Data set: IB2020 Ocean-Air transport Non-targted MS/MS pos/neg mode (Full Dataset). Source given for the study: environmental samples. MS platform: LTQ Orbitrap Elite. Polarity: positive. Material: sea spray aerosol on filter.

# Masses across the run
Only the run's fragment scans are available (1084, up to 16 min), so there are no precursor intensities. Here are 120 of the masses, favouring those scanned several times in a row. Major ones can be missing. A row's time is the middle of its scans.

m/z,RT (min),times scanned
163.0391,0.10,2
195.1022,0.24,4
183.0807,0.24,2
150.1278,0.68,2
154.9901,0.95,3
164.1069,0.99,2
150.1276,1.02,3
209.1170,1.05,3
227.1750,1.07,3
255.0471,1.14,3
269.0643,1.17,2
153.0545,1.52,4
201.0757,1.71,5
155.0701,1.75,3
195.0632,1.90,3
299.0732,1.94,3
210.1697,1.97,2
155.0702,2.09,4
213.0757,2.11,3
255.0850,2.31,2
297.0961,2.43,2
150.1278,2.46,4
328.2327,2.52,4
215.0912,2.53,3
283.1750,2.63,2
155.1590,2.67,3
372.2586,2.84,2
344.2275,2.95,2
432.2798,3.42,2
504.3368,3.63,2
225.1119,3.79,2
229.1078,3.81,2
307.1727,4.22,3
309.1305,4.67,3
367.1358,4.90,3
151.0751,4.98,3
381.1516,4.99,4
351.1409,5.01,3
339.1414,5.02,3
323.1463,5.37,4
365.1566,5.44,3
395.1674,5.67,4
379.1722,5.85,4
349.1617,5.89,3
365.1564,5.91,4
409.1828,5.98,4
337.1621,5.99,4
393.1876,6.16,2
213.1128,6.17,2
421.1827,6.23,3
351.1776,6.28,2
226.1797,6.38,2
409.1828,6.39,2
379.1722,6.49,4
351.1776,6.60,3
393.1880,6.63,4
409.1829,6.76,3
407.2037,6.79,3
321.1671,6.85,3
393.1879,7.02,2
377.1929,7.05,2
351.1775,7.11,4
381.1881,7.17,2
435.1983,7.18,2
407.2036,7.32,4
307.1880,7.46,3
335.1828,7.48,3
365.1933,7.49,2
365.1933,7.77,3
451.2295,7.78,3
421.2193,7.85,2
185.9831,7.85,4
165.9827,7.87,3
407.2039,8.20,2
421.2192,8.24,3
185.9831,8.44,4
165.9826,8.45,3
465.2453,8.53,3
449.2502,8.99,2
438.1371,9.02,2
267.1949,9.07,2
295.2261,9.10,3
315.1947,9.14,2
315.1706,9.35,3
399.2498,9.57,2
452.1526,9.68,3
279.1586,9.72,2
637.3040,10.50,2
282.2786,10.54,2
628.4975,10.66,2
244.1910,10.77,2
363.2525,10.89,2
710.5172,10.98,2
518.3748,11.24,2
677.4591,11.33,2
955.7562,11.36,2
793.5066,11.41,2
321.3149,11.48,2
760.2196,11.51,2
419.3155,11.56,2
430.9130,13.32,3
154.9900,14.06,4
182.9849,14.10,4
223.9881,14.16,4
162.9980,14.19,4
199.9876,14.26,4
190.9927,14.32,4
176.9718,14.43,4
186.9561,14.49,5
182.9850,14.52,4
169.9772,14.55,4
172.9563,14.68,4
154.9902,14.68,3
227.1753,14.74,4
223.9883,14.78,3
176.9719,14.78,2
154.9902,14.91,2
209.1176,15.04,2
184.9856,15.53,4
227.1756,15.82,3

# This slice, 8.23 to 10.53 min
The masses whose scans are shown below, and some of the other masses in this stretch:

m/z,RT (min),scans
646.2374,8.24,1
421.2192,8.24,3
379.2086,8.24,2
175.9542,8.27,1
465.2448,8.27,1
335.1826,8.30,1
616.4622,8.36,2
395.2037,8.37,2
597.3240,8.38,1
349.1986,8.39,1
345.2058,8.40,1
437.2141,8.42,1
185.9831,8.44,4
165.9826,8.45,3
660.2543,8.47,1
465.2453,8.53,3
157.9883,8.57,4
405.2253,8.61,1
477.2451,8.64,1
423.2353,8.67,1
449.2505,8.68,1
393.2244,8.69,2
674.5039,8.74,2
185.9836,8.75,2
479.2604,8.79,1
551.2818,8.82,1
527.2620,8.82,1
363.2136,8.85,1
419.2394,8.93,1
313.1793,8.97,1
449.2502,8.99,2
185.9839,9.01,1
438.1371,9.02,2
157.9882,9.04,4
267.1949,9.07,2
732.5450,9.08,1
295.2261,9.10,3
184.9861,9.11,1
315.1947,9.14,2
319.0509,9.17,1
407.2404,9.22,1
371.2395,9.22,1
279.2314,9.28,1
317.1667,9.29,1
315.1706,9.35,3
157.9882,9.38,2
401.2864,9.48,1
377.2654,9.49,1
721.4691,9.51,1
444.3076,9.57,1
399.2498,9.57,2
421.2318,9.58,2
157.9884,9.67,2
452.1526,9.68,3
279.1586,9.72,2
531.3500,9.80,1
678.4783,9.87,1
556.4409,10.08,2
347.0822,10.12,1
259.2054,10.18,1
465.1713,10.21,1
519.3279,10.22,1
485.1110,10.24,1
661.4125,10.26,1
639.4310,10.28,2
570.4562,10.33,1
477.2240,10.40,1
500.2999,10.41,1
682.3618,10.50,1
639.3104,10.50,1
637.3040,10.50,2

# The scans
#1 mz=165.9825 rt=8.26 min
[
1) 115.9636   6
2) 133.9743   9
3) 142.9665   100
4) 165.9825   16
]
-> Reads as inorganic or metal-containing ion.

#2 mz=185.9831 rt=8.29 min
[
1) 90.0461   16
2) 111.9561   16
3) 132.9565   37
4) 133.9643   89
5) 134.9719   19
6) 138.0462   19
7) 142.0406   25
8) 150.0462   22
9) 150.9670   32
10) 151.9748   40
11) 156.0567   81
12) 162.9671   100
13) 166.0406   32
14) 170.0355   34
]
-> Reads as inorganic or metal-containing ion.

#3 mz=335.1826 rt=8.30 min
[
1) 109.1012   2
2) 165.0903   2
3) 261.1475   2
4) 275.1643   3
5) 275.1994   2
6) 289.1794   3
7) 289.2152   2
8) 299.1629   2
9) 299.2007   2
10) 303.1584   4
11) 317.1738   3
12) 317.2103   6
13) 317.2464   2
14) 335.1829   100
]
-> Ion formula probably C17H28NaO5+. A better scan would help confirm this.
Annotated peaks: m/z 109.1012 C8H13+; m/z 165.0903 C10H13O2+; m/z 261.1475 C16H21O3+; m/z 275.1643 C17H23O3+; m/z 335.1829 precursor

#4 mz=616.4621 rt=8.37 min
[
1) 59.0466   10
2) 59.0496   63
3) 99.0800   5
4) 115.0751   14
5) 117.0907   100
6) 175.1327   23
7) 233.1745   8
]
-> [M+NH4]+ of C30H62O11; best candidate, uncertain: PPG (10), CC(O)COC(C)COC(C)COC(C)COC(C)COC(C)COC(C)COC(C)COC(C)COC(C)CO.
Annotated peaks: m/z 59.0496 C3H7O+; m/z 99.0800 C6H11O+; m/z 115.0751 C6H11O2+; m/z 117.0907 C6H13O2+; m/z 175.1327 C9H19O3+; m/z 233.1745 C12H25O4+
Candidates for C30H62O11 [M+NH4]+, with the chance of each: PPG (10), CC(O)COC(C)COC(C)COC(C)COC(C)COC(C)COC(C)COC(C)COC(C)COC(C)CO 0.65; CC(O)COC(C)COC(C)COC(C)COC(C)COCC(C)OCC(C)OCC(C)OCC(C)OCC(C)O 0.07; not listed 0.28

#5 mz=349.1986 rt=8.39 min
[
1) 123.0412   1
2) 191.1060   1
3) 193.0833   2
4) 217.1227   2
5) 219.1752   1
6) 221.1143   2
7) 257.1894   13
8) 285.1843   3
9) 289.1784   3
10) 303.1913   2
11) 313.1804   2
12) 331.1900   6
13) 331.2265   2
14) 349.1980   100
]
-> Ion formula probably C18H30NaO5+. A better scan would help confirm this.
Annotated peaks: m/z 123.0412 C5H8NaO2+; m/z 191.1060 C12H15O2+; m/z 193.0833 C9H14NaO3+; m/z 221.1143 C11H18NaO3+; m/z 257.1894 C18H25O+; m/z 289.1784 C18H25O3+; m/z 349.1980 precursor

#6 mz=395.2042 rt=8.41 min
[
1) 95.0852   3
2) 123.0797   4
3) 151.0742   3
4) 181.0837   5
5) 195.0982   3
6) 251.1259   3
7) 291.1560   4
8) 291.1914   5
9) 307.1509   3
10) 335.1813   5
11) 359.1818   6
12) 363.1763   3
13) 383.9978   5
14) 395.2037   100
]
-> Precursor loses 2 H2O to 359.1818. Fragments with one fitting formula: 123.0797 C8H11O+, 95.0852 C7H11+.

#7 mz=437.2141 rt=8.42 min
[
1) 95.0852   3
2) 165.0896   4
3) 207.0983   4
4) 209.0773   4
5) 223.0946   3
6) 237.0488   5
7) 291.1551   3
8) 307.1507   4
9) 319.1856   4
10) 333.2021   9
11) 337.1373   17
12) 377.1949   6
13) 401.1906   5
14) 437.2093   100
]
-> Precursor loses C6H10O4 to 291.1551. Fragments with one fitting formula: 95.0852 C7H11+.

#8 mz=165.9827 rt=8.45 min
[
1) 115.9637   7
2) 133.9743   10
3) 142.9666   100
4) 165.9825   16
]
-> Reads as inorganic or metal-containing ion.

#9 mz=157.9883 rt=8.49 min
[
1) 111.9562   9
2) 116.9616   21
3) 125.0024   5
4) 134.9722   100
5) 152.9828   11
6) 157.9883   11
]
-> Reads as inorganic or metal-containing ion.

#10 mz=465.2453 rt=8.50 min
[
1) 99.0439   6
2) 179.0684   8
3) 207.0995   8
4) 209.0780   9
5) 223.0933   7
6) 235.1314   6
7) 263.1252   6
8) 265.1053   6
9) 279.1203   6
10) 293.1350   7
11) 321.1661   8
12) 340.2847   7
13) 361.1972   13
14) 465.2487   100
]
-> Fragments with one fitting formula: 99.0439 C5H7O2+.

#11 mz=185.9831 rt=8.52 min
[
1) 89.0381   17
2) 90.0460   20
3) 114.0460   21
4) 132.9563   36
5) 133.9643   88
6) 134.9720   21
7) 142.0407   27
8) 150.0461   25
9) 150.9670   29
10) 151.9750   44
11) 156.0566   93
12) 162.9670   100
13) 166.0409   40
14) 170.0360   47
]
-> Reads as inorganic or metal-containing ion.

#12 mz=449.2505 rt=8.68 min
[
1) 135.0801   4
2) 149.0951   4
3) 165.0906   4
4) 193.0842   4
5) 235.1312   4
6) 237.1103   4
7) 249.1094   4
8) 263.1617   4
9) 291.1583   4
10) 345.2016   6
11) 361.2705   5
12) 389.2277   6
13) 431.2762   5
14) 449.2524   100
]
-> Ion formula probably C23H38NaO7+. A better scan would help confirm this.
Annotated peaks: m/z 135.0801 C9H11O+; m/z 149.0951 C10H13O+; m/z 165.0906 C10H13O2+; m/z 249.1094 C12H18NaO4+; m/z 263.1617 C14H24NaO3+; m/z 291.1583 C17H23O4+; m/z 361.2705 C21H38NaO3+; m/z 389.2277 C21H34NaO5+; m/z 449.2524 precursor

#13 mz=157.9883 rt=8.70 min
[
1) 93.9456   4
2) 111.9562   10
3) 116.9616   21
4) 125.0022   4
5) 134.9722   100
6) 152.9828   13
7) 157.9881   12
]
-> Reads as inorganic or metal-containing ion.

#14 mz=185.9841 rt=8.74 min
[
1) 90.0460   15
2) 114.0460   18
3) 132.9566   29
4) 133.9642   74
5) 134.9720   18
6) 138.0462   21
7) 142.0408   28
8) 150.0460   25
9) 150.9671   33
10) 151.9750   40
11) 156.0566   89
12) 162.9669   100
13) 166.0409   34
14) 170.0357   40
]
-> Reads as inorganic or metal-containing ion.

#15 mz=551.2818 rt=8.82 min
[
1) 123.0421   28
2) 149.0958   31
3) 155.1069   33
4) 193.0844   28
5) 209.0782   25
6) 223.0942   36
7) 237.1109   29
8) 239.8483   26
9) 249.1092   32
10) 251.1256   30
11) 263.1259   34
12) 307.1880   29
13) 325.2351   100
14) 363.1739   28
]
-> Fragments with one fitting formula: 149.0958 C10H13O+.

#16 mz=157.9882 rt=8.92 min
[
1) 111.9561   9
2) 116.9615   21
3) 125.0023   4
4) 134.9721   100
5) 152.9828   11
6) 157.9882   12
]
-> Reads as inorganic or metal-containing ion.

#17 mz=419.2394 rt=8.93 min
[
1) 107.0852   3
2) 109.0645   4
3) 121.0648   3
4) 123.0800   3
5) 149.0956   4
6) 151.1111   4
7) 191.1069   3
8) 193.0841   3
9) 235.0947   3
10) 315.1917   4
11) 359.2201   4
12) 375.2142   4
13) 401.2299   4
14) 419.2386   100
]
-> Ion formula probably C22H36NaO6+.
Annotated peaks: m/z 107.0852 C8H11+; m/z 109.0645 C7H9O+; m/z 121.0648 C8H9O+; m/z 123.0800 C8H11O+; m/z 149.0956 C10H13O+; m/z 151.1111 C10H15O+; m/z 191.1069 C12H15O2+; m/z 315.1917 C18H28NaO3+; m/z 359.2201 C22H31O4+; m/z 375.2142 C20H32NaO5+; m/z 401.2299 C22H34NaO5+; m/z 419.2386 precursor

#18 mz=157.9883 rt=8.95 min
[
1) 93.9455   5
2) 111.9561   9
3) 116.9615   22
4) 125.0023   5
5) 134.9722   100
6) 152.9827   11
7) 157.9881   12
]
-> Reads as inorganic or metal-containing ion.

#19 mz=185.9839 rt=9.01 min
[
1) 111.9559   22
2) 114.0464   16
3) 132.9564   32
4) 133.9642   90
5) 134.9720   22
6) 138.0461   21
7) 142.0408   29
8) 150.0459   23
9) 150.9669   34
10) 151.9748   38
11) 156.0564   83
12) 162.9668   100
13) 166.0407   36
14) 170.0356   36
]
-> Reads as inorganic or metal-containing ion.

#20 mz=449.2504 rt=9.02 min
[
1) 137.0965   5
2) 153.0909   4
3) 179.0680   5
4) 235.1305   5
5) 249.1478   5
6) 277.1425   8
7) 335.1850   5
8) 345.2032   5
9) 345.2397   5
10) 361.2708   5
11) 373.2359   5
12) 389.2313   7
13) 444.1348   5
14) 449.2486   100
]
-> Ion formula probably C23H38NaO7+. A better scan would help confirm this.
Annotated peaks: m/z 137.0965 C9H13O+; m/z 153.0909 C9H13O2+; m/z 179.0680 C8H12NaO3+; m/z 235.1305 C12H20NaO3+; m/z 249.1478 C15H21O3+; m/z 277.1425 C16H21O4+; m/z 335.1850 C19H27O5+; m/z 345.2032 C19H30NaO4+; m/z 345.2397 C20H34NaO3+; m/z 361.2708 C21H38NaO3+; m/z 373.2359 C23H33O4+; m/z 389.2313 C23H33O5+; m/z 449.2486 precursor

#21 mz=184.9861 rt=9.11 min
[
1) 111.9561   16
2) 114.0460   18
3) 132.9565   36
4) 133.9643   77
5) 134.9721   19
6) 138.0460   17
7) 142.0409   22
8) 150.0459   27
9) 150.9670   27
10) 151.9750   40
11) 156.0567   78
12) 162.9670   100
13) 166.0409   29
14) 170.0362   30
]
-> Reads as inorganic or metal-containing ion.

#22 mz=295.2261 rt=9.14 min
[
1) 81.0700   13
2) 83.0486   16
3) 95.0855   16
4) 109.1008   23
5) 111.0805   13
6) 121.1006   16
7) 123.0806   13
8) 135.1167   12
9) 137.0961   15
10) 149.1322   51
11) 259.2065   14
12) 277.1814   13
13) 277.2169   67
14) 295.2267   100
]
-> Ion formula C18H31O3+; adduct and structure open.
Annotated peaks: m/z 81.0700 C6H9+; m/z 83.0486 C5H7O+; m/z 95.0855 C7H11+; m/z 109.1008 C8H13+; m/z 111.0805 C7H11O+; m/z 121.1006 C9H13+; m/z 123.0806 C8H11O+; m/z 135.1167 C10H15+; m/z 137.0961 C9H13O+; m/z 149.1322 C11H17+; m/z 295.2267 precursor

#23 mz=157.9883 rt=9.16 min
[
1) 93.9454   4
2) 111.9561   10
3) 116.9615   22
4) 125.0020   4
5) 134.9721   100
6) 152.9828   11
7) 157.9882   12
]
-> Reads as inorganic or metal-containing ion.

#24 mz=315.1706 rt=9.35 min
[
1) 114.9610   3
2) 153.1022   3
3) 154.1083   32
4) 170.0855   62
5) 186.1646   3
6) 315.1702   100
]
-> Fragments with one fitting formula: 154.1083 C6H12N5+, 153.1022 C8H13N2O+.

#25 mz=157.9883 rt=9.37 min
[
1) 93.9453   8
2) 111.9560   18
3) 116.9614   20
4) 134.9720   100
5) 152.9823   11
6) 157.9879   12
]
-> Reads as inorganic or metal-containing ion.

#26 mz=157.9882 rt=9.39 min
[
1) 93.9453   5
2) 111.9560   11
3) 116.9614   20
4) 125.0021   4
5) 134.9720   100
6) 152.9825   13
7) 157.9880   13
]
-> Reads as inorganic or metal-containing ion.

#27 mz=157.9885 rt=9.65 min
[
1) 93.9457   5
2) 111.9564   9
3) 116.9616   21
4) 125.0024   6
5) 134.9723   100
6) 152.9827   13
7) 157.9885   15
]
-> Reads as inorganic or metal-containing ion.

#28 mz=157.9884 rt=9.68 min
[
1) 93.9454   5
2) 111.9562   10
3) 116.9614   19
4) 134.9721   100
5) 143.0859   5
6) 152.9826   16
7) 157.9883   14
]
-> Reads as inorganic or metal-containing ion.

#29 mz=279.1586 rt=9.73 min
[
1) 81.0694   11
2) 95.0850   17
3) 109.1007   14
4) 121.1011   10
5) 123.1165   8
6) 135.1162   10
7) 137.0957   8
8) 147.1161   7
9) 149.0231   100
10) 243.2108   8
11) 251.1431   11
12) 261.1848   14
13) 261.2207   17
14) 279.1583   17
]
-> Ion C16H23O4+, likely [M+H]+ of C16H22O4; structure open. Class: Benzene and substituted derivatives.
Annotated peaks: m/z 81.0694 C6H9+; m/z 95.0850 C7H11+; m/z 109.1007 C8H13+; m/z 121.1011 C9H13+; m/z 123.1165 C9H15+; m/z 135.1162 C10H15+; m/z 137.0957 C9H13O+; m/z 147.1161 C11H15+; m/z 149.0231 C8H5O3+; m/z 279.1583 precursor

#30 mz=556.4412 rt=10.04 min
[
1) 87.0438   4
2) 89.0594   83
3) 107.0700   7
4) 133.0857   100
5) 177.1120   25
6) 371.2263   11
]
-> Likely Octaethylene glycol monododecyl ether, CCCCCCCCCCCCOCCOCCOCCOCCOCCOCCOCCOCCO or a close isomer (C28H58O9, [M+NH4]+).
Annotated peaks: m/z 87.0438 C4H7O2+; m/z 89.0594 C4H9O2+; m/z 107.0700 C4H11O3+; m/z 133.0857 C6H13O3+; m/z 177.1120 C8H17O4+; m/z 371.2263 C16H35O9+

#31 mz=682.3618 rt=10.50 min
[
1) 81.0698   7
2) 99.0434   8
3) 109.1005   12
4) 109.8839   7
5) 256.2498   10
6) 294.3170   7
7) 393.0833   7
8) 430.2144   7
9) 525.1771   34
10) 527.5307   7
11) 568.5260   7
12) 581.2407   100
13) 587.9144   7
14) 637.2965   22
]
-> Fragments with one fitting formula: 109.1005 C8H13+, 99.0434 C5H7O2+, 81.0698 C6H9+.

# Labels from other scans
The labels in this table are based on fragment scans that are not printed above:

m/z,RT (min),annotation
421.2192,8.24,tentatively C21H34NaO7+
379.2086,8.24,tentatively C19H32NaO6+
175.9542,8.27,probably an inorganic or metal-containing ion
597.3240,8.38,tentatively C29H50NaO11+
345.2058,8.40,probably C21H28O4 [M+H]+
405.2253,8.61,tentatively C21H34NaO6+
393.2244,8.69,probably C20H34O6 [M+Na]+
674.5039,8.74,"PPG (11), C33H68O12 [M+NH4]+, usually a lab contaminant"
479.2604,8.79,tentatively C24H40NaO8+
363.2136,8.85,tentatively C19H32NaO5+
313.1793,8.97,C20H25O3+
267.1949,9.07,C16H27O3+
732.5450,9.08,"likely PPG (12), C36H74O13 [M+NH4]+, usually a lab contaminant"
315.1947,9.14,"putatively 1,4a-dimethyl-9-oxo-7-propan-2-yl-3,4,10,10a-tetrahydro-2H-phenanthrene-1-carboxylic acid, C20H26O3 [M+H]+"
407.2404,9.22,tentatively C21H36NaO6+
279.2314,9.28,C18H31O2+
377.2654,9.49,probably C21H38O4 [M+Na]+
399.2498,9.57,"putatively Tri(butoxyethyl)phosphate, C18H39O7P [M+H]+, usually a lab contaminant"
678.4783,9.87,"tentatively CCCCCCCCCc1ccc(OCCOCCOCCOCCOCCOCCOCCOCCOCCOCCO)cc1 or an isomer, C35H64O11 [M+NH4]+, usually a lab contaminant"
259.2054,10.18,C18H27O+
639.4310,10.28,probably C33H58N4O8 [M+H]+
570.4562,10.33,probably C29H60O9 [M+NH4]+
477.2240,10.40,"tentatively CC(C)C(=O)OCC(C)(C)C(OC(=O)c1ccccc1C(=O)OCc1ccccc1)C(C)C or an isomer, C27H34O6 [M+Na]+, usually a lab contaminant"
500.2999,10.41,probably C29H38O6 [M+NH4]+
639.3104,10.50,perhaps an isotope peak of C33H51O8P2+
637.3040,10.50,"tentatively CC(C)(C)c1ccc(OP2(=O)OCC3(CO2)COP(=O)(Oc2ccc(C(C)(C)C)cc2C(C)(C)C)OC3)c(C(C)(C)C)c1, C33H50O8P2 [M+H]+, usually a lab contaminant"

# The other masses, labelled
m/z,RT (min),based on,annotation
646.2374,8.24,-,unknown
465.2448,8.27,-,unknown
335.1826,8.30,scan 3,tentatively C17H28NaO5+
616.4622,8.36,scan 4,"tentatively PPG (10), C30H62O11 [M+NH4]+, usually a lab contaminant"
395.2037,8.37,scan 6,unknown
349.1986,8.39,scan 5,tentatively C18H30NaO5+
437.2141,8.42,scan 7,unknown
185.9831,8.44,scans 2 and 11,probably an inorganic or metal-containing ion
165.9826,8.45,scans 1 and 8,probably an inorganic or metal-containing ion
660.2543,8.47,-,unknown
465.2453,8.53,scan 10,unknown
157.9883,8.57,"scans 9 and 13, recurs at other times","probably an inorganic or metal-containing ion (perhaps background, or a peak's tail)"
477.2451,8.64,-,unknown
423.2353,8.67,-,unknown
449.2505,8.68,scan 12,tentatively C23H38NaO7+
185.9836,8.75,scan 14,probably an inorganic or metal-containing ion
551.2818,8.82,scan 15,unknown
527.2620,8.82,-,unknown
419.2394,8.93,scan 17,tentatively C22H36NaO6+
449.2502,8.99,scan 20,tentatively C23H38NaO7+
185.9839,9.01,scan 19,probably an inorganic or metal-containing ion
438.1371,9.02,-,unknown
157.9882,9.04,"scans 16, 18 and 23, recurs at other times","probably an inorganic or metal-containing ion (perhaps background, or a peak's tail)"
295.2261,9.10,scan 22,C18H31O3+
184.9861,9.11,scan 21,probably an inorganic or metal-containing ion
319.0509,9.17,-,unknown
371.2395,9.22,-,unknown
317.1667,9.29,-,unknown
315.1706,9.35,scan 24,unknown
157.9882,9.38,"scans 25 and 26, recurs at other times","probably an inorganic or metal-containing ion (perhaps background, or a peak's tail)"
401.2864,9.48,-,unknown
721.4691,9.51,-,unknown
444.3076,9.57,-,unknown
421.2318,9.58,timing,"probably [M+Na]+ of the molecule that gives 399.2498 (putatively Tri(butoxyethyl)phosphate), usually a lab contaminant"
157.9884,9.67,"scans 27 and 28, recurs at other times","probably an inorganic or metal-containing ion (perhaps background, or a peak's tail)"
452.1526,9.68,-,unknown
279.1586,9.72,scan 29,probably C16H22O4 [M+H]+
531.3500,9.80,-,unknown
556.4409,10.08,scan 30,"likely Octaethylene glycol monododecyl ether or an isomer, C28H58O9 [M+NH4]+, usually a lab contaminant"
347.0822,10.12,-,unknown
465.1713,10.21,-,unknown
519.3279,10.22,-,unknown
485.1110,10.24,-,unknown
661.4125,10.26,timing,probably [M+Na]+ of the molecule that gives 639.4310 (C33H58N4O8)
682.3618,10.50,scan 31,unknown

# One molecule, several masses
- At 9.57 min, 2 masses probably come from one molecule, putatively Tri(butoxyethyl)phosphate (C18H39O7P), usually a lab contaminant: 399.2498 [M+H]+ and 421.2318 [M+Na]+.
- At 10.28 min, 2 masses probably come from one molecule, C33H58N4O8: 639.4310 [M+H]+ and 661.4125 [M+Na]+.